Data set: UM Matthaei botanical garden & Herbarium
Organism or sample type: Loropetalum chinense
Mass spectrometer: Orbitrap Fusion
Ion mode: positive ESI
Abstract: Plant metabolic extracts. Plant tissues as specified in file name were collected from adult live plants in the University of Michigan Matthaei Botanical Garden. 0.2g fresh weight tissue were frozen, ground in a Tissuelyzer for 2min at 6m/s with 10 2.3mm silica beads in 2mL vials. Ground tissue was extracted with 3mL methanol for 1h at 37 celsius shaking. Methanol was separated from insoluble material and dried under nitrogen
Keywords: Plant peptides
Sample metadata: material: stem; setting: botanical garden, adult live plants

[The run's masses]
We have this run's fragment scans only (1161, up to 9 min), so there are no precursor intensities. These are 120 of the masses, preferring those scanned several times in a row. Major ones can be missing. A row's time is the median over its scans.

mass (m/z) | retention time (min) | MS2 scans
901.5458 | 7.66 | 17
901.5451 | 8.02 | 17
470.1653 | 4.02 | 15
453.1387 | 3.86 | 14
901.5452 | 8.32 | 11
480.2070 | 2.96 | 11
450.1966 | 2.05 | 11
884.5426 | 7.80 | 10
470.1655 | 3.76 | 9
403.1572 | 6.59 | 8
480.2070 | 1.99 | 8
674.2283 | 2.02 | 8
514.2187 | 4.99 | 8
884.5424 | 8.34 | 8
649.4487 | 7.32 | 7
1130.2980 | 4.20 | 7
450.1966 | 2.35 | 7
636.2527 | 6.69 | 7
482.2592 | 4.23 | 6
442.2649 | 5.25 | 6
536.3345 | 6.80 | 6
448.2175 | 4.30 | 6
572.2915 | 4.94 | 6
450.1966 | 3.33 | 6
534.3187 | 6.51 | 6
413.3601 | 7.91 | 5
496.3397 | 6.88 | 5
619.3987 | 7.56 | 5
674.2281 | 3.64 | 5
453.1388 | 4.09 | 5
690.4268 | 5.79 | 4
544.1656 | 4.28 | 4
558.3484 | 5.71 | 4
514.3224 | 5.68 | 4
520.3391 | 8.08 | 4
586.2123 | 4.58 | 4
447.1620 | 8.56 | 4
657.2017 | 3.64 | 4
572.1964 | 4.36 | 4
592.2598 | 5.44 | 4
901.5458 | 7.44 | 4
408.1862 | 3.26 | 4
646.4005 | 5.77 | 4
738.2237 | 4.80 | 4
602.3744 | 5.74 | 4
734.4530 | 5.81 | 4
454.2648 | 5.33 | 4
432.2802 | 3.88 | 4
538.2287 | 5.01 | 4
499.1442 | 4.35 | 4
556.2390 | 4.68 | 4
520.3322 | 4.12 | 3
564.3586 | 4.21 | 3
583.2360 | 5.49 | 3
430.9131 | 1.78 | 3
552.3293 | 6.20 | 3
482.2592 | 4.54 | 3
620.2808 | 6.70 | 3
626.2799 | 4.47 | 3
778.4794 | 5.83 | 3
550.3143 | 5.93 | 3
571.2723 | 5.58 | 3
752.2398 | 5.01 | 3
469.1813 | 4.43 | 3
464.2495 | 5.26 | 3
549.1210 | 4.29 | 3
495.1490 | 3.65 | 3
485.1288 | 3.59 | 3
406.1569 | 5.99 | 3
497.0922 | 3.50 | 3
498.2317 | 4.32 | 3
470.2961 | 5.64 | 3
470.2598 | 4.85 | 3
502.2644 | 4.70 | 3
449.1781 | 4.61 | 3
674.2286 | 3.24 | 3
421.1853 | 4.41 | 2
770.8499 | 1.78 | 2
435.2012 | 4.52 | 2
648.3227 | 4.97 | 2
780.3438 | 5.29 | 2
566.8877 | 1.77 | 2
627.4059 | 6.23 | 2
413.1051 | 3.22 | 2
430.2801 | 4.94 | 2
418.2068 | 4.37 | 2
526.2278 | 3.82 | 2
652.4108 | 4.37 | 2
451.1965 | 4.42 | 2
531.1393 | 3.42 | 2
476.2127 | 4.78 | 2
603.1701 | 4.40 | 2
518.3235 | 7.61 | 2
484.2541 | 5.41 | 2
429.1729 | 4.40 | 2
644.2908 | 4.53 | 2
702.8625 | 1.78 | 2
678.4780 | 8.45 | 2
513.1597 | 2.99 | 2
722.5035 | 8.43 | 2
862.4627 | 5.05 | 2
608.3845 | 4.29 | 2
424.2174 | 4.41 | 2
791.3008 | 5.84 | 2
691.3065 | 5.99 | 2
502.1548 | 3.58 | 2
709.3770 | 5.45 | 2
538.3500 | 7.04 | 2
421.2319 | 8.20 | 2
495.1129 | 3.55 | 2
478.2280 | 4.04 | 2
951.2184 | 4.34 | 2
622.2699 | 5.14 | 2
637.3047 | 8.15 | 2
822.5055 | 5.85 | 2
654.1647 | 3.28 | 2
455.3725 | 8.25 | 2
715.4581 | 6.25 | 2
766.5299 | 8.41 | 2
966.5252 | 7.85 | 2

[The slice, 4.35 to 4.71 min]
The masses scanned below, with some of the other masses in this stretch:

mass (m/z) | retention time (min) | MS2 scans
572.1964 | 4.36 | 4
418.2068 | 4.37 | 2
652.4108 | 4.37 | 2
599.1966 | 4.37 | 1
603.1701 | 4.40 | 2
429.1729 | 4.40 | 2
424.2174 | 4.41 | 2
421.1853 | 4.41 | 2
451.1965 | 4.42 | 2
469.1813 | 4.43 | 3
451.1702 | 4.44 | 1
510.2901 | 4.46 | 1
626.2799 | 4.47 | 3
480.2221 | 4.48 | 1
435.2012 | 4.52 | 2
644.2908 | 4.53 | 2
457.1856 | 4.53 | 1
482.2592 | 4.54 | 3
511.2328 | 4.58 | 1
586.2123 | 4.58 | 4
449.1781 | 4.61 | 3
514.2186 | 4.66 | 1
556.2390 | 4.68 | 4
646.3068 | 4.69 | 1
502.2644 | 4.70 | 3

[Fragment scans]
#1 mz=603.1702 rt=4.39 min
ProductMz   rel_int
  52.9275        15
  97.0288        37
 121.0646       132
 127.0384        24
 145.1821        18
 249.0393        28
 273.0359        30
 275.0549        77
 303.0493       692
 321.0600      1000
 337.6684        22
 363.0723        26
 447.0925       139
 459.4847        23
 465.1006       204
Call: Likely formula C29H30O14 ([M+H]+, ion C29H31O14+).
Fragment ions: 121.0646 C8H9O+; 275.0549 C14H11O6+; 303.0493 C15H11O7+; 321.0600 C15H13O8+; 447.0925 C21H19O11+

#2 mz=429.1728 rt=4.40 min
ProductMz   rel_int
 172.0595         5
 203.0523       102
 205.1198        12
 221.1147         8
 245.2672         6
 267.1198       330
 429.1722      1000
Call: Likely formula C18H30O10 ([M+Na]+, ion C18H30NaO10+).
Fragment ions: 203.0523 C6H12NaO6+; 267.1198 C12H20NaO5+; 429.1722 precursor

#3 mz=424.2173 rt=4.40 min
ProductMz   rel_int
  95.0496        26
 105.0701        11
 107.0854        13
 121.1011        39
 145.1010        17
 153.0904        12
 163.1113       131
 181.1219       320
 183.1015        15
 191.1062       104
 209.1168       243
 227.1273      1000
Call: Appears at about the same time as scan 2, and together they fit one molecule, C18H30O10, as [M+Na]+ there and [M+NH4]+ here. That would make the ion C18H34NO10+.
Fragment ions: 95.0496 C6H7O+; 105.0701 C8H9+; 107.0854 C8H11+; 121.1011 C9H13+; 153.0904 C9H13O2+; 163.1113 C11H15O+; 181.1219 C11H17O2+; 183.1015 C10H15O3+; 191.1062 C12H15O2+; 209.1168 C12H17O3+; 227.1273 C12H19O4+

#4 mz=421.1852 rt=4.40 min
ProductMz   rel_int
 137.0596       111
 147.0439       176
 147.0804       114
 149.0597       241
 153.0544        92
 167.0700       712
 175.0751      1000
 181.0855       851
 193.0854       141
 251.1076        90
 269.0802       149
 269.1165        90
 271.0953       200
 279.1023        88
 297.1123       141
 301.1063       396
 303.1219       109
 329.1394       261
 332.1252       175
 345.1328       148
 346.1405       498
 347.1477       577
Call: Likely formula C22H28O8 ([M+H]+, ion C22H29O8+).
Fragment ions: 137.0596 C8H9O2+; 147.0439 C9H7O2+; 147.0804 C10H11O+; 149.0597 C9H9O2+; 153.0544 C8H9O3+; 167.0700 C9H11O3+; 175.0751 C11H11O2+; 181.0855 C10H13O3+; 193.0854 C11H13O3+; 269.1165 C17H17O3+; 301.1063 C17H17O5+; 303.1219 C17H19O5+; 329.1394 C19H21O5+ (C3H8O3 lost); 332.1252 C18H20O6+•; 345.1328 C19H21O6+ (C3H8O2 lost); 346.1405 C19H22O6+•

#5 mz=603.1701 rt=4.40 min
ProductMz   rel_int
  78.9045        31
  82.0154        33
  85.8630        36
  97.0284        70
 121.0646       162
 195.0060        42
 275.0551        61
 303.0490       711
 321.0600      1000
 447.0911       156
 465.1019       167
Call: Likely formula C29H30O14 ([M+H]+, ion C29H31O14+).
Fragment ions: 97.0284 C5H5O2+; 121.0646 C8H9O+; 275.0551 C14H11O6+; 303.0490 C15H11O7+; 321.0600 C15H13O8+; 447.0911 C21H19O11+; 465.1019 C21H21O12+

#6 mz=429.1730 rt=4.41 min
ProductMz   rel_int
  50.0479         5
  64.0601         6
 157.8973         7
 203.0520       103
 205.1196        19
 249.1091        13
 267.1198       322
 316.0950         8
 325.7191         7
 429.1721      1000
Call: Likely formula C18H30O10 ([M+Na]+, ion C18H30NaO10+).
Ranked candidates for C18H30O10 [M+Na]+: CC(CC=CCC(C)C(CC(=O)O)OC1OC(CO)C(O)C(O)C1O)C(=O)O, p=10%; not listed, p=90%
Fragment ions: 203.0520 C6H12NaO6+; 205.1196 C11H18NaO2+; 249.1091 C12H18NaO4+; 267.1198 C12H20NaO5+; 429.1721 precursor

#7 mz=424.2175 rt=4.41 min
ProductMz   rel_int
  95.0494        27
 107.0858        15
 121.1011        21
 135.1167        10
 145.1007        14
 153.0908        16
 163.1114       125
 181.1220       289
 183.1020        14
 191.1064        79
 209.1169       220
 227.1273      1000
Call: Appears at about the same time as scan 2, and the two masses fit one molecule, C18H30O10, as [M+Na]+ there and [M+NH4]+ here. So this ion is probably C18H34NO10+.
Fragment ions: 95.0494 C6H7O+; 107.0858 C8H11+; 121.1011 C9H13+; 153.0908 C9H13O2+; 163.1114 C11H15O+; 181.1220 C11H17O2+; 183.1020 C10H15O3+; 191.1064 C12H15O2+; 209.1169 C12H17O3+; 227.1273 C12H19O4+

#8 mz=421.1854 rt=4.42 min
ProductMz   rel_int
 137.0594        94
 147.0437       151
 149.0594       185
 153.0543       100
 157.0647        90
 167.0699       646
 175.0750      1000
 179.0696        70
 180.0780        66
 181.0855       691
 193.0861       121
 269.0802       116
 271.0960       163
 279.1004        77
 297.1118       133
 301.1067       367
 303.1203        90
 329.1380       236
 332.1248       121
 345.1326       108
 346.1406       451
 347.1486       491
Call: Likely formula C22H28O8 ([M+H]+, ion C22H29O8+).
Fragment ions: 137.0594 C8H9O2+; 147.0437 C9H7O2+; 149.0594 C9H9O2+; 153.0543 C8H9O3+; 157.0647 C11H9O+; 167.0699 C9H11O3+; 175.0750 C11H11O2+; 179.0696 C10H11O3+; 181.0855 C10H13O3+; 193.0861 C11H13O3+; 271.0960 C16H15O4+; 301.1067 C17H17O5+; 329.1380 C19H21O5+ (C3H8O3 lost); 332.1248 C18H20O6+•; 345.1326 C19H21O6+ (C3H8O2 lost); 346.1406 C19H22O6+•; 347.1486 C19H23O6+ (C3H6O2 lost)

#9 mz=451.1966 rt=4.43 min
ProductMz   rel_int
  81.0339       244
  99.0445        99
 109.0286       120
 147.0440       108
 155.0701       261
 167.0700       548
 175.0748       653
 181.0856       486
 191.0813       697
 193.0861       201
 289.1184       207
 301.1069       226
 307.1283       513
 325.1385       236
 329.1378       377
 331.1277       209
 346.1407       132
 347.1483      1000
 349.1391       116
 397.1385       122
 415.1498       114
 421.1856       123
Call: Likely formula C23H30O9 ([M+H]+, ion C23H31O9+). This scan alone may not settle the call.
Fragment ions: 81.0339 C5H5O+; 99.0445 C5H7O2+; 109.0286 C6H5O2+; 147.0440 C9H7O2+; 155.0701 C8H11O3+; 167.0700 C9H11O3+; 175.0748 C11H11O2+; 181.0856 C10H13O3+; 301.1069 C17H17O5+; 329.1378 C19H21O5+; 346.1407 C19H22O6+•; 347.1483 C19H23O6+; 421.1856 C22H29O8+ (CH2O lost)

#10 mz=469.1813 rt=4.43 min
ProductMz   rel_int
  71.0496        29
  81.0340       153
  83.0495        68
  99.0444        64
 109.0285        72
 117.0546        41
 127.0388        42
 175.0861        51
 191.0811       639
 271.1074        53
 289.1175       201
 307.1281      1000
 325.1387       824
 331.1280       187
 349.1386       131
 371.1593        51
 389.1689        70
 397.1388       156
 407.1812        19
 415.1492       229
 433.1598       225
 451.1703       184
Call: Best ion formula, uncertain: C21H29N2O10+.
Fragment ions: 81.0340 C5H5O+; 83.0495 C5H7O+; 99.0444 C5H7O2+; 109.0285 C6H5O2+; 117.0546 C5H9O3+; 127.0388 C6H7O3+; 175.0861 C10H11N2O+; 191.0811 C10H11N2O2+; 271.1074 C15H15N2O3+; 289.1175 C15H17N2O4+; 307.1281 C15H19N2O5+; 325.1387 C15H21N2O6+; 331.1280 C17H19N2O5+; 349.1386 C17H21N2O6+; 371.1593 C20H23N2O5+; 397.1388 C21H21N2O6+; 415.1492 C21H23N2O7+ (3 H2O lost); 433.1598 C21H25N2O8+ (2 H2O lost); 451.1703 C21H27N2O9+ (H2O lost)

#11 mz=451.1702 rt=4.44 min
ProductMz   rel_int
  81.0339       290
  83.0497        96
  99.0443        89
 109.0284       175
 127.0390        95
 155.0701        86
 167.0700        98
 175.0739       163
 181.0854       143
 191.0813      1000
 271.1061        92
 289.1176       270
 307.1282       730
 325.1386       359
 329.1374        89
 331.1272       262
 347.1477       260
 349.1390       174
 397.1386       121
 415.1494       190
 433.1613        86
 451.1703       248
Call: Precursor loses 2 H2O to 415.1494, 3 H2O to 397.1386, C6H10O5 to 289.1176. By mass alone: 155.0701 C8H11O3+, 127.0390 C6H7O3+, 109.0284 C6H5O2+, 99.0443 C5H7O2+, 81.0339 C5H5O+.

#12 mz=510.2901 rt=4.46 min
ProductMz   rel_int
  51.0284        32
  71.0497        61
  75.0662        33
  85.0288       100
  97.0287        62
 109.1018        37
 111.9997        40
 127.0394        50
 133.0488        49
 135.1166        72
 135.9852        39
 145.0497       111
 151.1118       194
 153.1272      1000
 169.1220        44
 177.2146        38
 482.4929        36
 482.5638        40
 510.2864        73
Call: Best ion formula, uncertain: C23H44NO11+.
Fragment ions: 71.0497 C4H7O+; 85.0288 C4H5O2+; 97.0287 C5H5O2+; 127.0394 C6H7O3+; 133.0488 C5H9O4+; 135.1166 C10H15+; 145.0497 C6H9O4+; 151.1118 C10H15O+; 153.1272 C10H17O+; 169.1220 C10H17O2+; 510.2864 precursor

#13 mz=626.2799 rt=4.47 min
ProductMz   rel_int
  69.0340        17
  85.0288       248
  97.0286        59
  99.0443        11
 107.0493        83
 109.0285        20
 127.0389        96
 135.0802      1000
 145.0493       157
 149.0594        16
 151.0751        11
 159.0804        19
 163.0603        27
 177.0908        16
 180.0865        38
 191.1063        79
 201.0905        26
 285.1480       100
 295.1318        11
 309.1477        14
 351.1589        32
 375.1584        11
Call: Best ion formula, uncertain: C30H44NO13+.
Fragment ions: 85.0288 C4H5O2+; 97.0286 C5H5O2+; 107.0493 C7H7O+; 127.0389 C6H7O3+; 135.0802 C9H11O+; 145.0493 C6H9O4+; 191.1063 C12H15O2+; 285.1480 C18H21O3+

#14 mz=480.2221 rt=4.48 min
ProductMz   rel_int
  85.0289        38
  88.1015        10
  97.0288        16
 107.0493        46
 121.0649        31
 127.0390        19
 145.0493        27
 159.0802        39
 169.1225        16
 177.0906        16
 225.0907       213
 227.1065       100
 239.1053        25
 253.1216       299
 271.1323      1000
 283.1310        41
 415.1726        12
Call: Likely formula C24H30O9 ([M+NH4]+, ion C24H34NO9+).
Ranked candidates for C24H30O9 [M+NH4]+: OCCCc1ccc2c(c1)C(CO)C(c1ccc(OC3OC(CO)C(O)C(O)C3O)cc1)O2, p=9%; OCCCc1ccc2c(c1)C(COC1OC(CO)C(O)C(O)C1O)C(c1ccc(O)cc1)O2 (in silico), p=5%; not listed, p=86%
Fragment ions: 107.0493 C7H7O+; 225.0907 C15H13O2+; 227.1065 C15H15O2+; 253.1216 C17H17O2+; 271.1323 C17H19O3+

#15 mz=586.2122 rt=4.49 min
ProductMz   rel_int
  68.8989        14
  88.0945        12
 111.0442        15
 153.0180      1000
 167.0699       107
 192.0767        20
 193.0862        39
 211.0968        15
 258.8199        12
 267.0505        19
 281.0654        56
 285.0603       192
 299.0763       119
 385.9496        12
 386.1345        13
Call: Likely formula C26H32O14 ([M+NH4]+, ion C26H36NO14+).
Fragment ions: 153.0180 C7H5O4+; 167.0699 C9H11O3+; 281.0654 C13H13O7+; 285.0603 C12H13O8+; 299.0763 C13H15O8+

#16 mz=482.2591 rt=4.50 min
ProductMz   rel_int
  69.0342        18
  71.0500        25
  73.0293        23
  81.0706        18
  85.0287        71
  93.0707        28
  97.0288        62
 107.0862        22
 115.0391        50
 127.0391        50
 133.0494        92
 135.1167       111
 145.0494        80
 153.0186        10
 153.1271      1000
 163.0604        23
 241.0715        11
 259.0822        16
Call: Likely formula C21H36O11 ([M+NH4]+, ion C21H40NO11+).
Ranked candidates for C21H36O11 [M+NH4]+: C=CC1(C)CCC(C(C)(C)OC2OC(COC3OCC(O)(CO)C3O)C(O)C(O)C2O)O1, p=13%; CC1(C)C2CCC(O)(COC3OC(COC4OCC(O)(CO)C4O)C(O)C(O)C3O)C1C2, p=4%; CC1(C)OC2(C)CCC1CC2OC1OC(COC2OCC(O)(CO)C2O)C(O)C(O)C1O, p=4%; Linalool oxide D 3-[apiosyl-(1->6)-glucoside], C=CC1(C)CCC(OC2OC(COC3OCC(O)(CO)C3O)C(O)C(O)C2O)C(C)(C)O1, p=4%; not listed, p=75%
Fragment ions: 85.0287 C4H5O2+; 97.0288 C5H5O2+; 115.0391 C5H7O3+; 127.0391 C6H7O3+; 133.0494 C5H9O4+; 135.1167 C10H15+; 145.0494 C6H9O4+; 153.1271 C10H17O+

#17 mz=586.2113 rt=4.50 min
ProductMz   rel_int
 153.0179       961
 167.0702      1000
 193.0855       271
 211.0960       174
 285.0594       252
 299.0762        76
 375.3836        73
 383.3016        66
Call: Likely formula C26H32O14 ([M+NH4]+, ion C26H36NO14+).
Fragment ions: 153.0179 C7H5O4+; 167.0702 C9H11O3+; 193.0855 C11H13O3+; 211.0960 C11H15O4+; 299.0762 C13H15O8+

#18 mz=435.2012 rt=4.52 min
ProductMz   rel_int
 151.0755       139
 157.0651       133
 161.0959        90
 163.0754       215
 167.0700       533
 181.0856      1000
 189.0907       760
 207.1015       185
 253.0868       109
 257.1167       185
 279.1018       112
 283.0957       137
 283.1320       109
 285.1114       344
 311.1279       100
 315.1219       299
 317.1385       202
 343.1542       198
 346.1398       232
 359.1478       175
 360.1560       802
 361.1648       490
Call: Ion formula C23H31O8+; adduct and structure open.
Fragment ions: 151.0755 C9H11O2+; 157.0651 C11H9O+; 161.0959 C11H13O+; 163.0754 C10H11O2+; 167.0700 C9H11O3+; 181.0856 C10H13O3+; 189.0907 C12H13O2+; 207.1015 C12H15O3+; 257.1167 C16H17O3+; 283.1320 C18H19O3+; 285.1114 C17H17O4+; 315.1219 C18H19O5+; 317.1385 C18H21O5+; 343.1542 C20H23O5+ (C3H8O3 lost); 359.1478 C20H23O6+ (C3H8O2 lost); 360.1560 C20H24O6+•; 361.1648 C20H25O6+ (C3H6O2 lost)

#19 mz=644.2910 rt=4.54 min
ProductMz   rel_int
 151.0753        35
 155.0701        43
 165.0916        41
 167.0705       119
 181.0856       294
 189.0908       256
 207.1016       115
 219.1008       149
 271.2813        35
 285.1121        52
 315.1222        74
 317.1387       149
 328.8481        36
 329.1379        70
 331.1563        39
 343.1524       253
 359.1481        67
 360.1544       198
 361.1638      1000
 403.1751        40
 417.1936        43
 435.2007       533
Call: Likely formula C30H42O14 ([M+NH4]+, ion C30H46NO14+).
Ranked candidates for C30H42O14 [M+NH4]+: COc1cc(C2Oc3c(OC)cc(CCCO)cc3C2COC2OC(CO)C(O)C(O)C2O)cc(OC)c1OC(CO)CO, p=34%; not listed, p=66%
Fragment ions: 155.0701 C8H11O3+; 165.0916 C10H13O2+; 167.0705 C9H11O3+; 181.0856 C10H13O3+; 189.0908 C12H13O2+; 207.1016 C12H15O3+; 219.1008 C13H15O3+; 285.1121 C17H17O4+; 315.1222 C18H19O5+; 317.1387 C18H21O5+; 329.1379 C19H21O5+; 359.1481 C20H23O6+; 361.1638 C20H25O6+; 435.2007 C23H31O8+

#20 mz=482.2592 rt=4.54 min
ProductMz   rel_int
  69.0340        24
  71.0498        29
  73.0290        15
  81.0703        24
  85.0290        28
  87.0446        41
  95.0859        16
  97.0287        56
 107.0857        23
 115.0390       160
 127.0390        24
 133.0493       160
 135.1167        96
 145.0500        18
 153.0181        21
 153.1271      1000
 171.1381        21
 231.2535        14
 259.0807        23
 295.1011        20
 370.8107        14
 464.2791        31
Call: Likely formula C21H36O11 ([M+NH4]+, ion C21H40NO11+).
Ranked candidates for C21H36O11 [M+NH4]+: C=CC1(C)CCC(C(C)(C)OC2OC(COC3OCC(O)(CO)C3O)C(O)C(O)C2O)O1, p=13%; CC1(C)C2CCC(O)(COC3OC(COC4OCC(O)(CO)C4O)C(O)C(O)C3O)C1C2, p=4%; CC1(C)OC2(C)CCC1CC2OC1OC(COC2OCC(O)(CO)C2O)C(O)C(O)C1O, p=4%; Linalool oxide D 3-[apiosyl-(1->6)-glucoside], C=CC1(C)CCC(OC2OC(COC3OCC(O)(CO)C3O)C(O)C(O)C2O)C(C)(C)O1, p=4%; not listed, p=75%
Fragment ions: 87.0446 C4H7O2+; 97.0287 C5H5O2+; 115.0390 C5H7O3+; 133.0493 C5H9O4+; 135.1167 C10H15+; 153.1271 C10H17O+

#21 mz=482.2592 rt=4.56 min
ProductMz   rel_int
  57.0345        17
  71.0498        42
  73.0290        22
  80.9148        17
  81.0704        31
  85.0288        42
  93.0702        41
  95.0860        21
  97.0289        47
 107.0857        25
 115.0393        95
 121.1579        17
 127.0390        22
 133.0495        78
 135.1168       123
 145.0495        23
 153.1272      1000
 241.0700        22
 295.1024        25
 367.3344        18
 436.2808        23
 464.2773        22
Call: Likely formula C21H36O11 ([M+NH4]+, ion C21H40NO11+).
Ranked candidates for C21H36O11 [M+NH4]+: C=CC1(C)CCC(C(C)(C)OC2OC(COC3OCC(O)(CO)C3O)C(O)C(O)C2O)O1, p=13%; CC1(C)C2CCC(O)(COC3OC(COC4OCC(O)(CO)C4O)C(O)C(O)C3O)C1C2, p=4%; CC1(C)OC2(C)CCC1CC2OC1OC(COC2OCC(O)(CO)C2O)C(O)C(O)C1O, p=4%; Linalool oxide D 3-[apiosyl-(1->6)-glucoside], C=CC1(C)CCC(OC2OC(COC3OCC(O)(CO)C3O)C(O)C(O)C2O)C(C)(C)O1, p=4%; not listed, p=75%
Fragment ions: 71.0498 C4H7O+; 85.0288 C4H5O2+; 93.0702 C7H9+; 97.0289 C5H5O2+; 115.0393 C5H7O3+; 133.0495 C5H9O4+; 135.1168 C10H15+; 153.1272 C10H17O+

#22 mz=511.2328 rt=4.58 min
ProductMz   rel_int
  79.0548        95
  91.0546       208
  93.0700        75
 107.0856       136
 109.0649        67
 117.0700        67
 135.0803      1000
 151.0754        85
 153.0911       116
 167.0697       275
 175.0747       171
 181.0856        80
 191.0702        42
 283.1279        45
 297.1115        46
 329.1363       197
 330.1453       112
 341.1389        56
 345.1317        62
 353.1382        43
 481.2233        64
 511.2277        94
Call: Best ion formula, uncertain: C29H35O8+.
Fragment ions: 79.0548 C6H7+; 91.0546 C7H7+; 93.0700 C7H9+; 107.0856 C8H11+; 109.0649 C7H9O+; 117.0700 C9H9+; 135.0803 C9H11O+; 151.0754 C9H11O2+; 153.0911 C9H13O2+; 167.0697 C9H11O3+; 175.0747 C11H11O2+; 181.0856 C10H13O3+; 191.0702 C11H11O3+; 297.1115 C18H17O4+; 330.1453 C19H22O5+•; 341.1389 C20H21O5+; 353.1382 C21H21O5+; 481.2233 C28H33O7+ (CH2O lost); 511.2277 precursor

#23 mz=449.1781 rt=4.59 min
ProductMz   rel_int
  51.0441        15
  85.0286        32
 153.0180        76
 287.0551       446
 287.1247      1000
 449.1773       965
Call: Best ion formula, uncertain: C21H30NaO9+.
Fragment ions: 153.0180 C7H5O4+; 287.1247 C15H20NaO4+; 449.1773 precursor

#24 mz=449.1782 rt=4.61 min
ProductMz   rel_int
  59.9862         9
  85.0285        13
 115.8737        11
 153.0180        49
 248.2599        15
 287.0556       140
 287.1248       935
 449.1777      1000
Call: Likely formula C21H30O9 ([M+Na]+, ion C21H30NaO9+).
Fragment ions: 153.0180 C7H5O4+; 287.1248 C15H20NaO4+; 449.1777 precursor

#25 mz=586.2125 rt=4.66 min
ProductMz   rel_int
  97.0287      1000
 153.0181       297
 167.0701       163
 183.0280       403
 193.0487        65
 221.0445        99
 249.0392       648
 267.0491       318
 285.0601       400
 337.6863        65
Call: Likely formula C26H32O14 ([M+NH4]+, ion C26H36NO14+).
Fragment ions: 97.0287 C5H5O2+; 153.0181 C7H5O4+; 167.0701 C9H11O3+; 183.0280 C8H7O5+; 193.0487 C10H9O4+; 221.0445 C11H9O5+; 249.0392 C12H9O6+; 267.0491 C12H11O7+; 285.0601 C12H13O8+

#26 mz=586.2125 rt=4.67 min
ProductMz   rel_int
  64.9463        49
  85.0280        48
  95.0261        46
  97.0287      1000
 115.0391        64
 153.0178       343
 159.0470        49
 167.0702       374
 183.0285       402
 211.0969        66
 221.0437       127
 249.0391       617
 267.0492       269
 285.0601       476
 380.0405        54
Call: Likely formula C26H32O14 ([M+NH4]+, ion C26H36NO14+).
Fragment ions: 85.0280 C4H5O2+; 97.0287 C5H5O2+; 115.0391 C5H7O3+; 153.0178 C7H5O4+; 167.0702 C9H11O3+; 183.0285 C8H7O5+; 211.0969 C11H15O4+; 221.0437 C11H9O5+; 249.0391 C12H9O6+; 267.0492 C12H11O7+; 285.0601 C12H13O8+

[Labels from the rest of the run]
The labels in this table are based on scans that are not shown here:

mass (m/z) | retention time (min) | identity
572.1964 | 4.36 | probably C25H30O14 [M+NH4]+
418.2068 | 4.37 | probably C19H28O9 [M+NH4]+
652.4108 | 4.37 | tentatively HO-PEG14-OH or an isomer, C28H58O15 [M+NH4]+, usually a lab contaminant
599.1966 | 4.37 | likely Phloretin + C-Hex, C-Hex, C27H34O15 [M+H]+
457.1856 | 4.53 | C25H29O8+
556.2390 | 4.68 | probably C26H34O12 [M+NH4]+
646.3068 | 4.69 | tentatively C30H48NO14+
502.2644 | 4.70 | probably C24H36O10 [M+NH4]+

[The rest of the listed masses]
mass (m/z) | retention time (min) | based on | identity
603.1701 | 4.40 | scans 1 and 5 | probably C29H30O14 [M+H]+
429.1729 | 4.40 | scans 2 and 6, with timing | probably [M+Na]+ of the molecule that gives 424.2174 (C18H30O10)
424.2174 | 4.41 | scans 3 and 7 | probably C18H30O10 [M+NH4]+
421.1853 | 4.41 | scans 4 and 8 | probably C22H28O8 [M+H]+
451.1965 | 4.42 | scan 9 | probably C23H30O9 [M+H]+
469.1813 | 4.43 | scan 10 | tentatively C21H29N2O10+
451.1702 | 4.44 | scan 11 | no label
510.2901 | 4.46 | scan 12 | tentatively C23H44NO11+
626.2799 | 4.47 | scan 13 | tentatively C30H44NO13+
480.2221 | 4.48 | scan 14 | probably C24H30O9 [M+NH4]+
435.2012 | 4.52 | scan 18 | C23H31O8+
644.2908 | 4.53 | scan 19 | probably C30H42O14 [M+NH4]+
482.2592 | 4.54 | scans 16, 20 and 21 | probably C21H36O11 [M+NH4]+
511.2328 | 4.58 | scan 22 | tentatively C29H35O8+
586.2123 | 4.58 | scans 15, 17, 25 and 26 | probably C26H32O14 [M+NH4]+
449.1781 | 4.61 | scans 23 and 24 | probably C21H30O9 [M+Na]+
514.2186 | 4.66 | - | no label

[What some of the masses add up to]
- At 4.41 min, 2 masses probably come from one molecule, C18H30O10: 424.2174 [M+NH4]+ and 429.1729 [M+Na]+.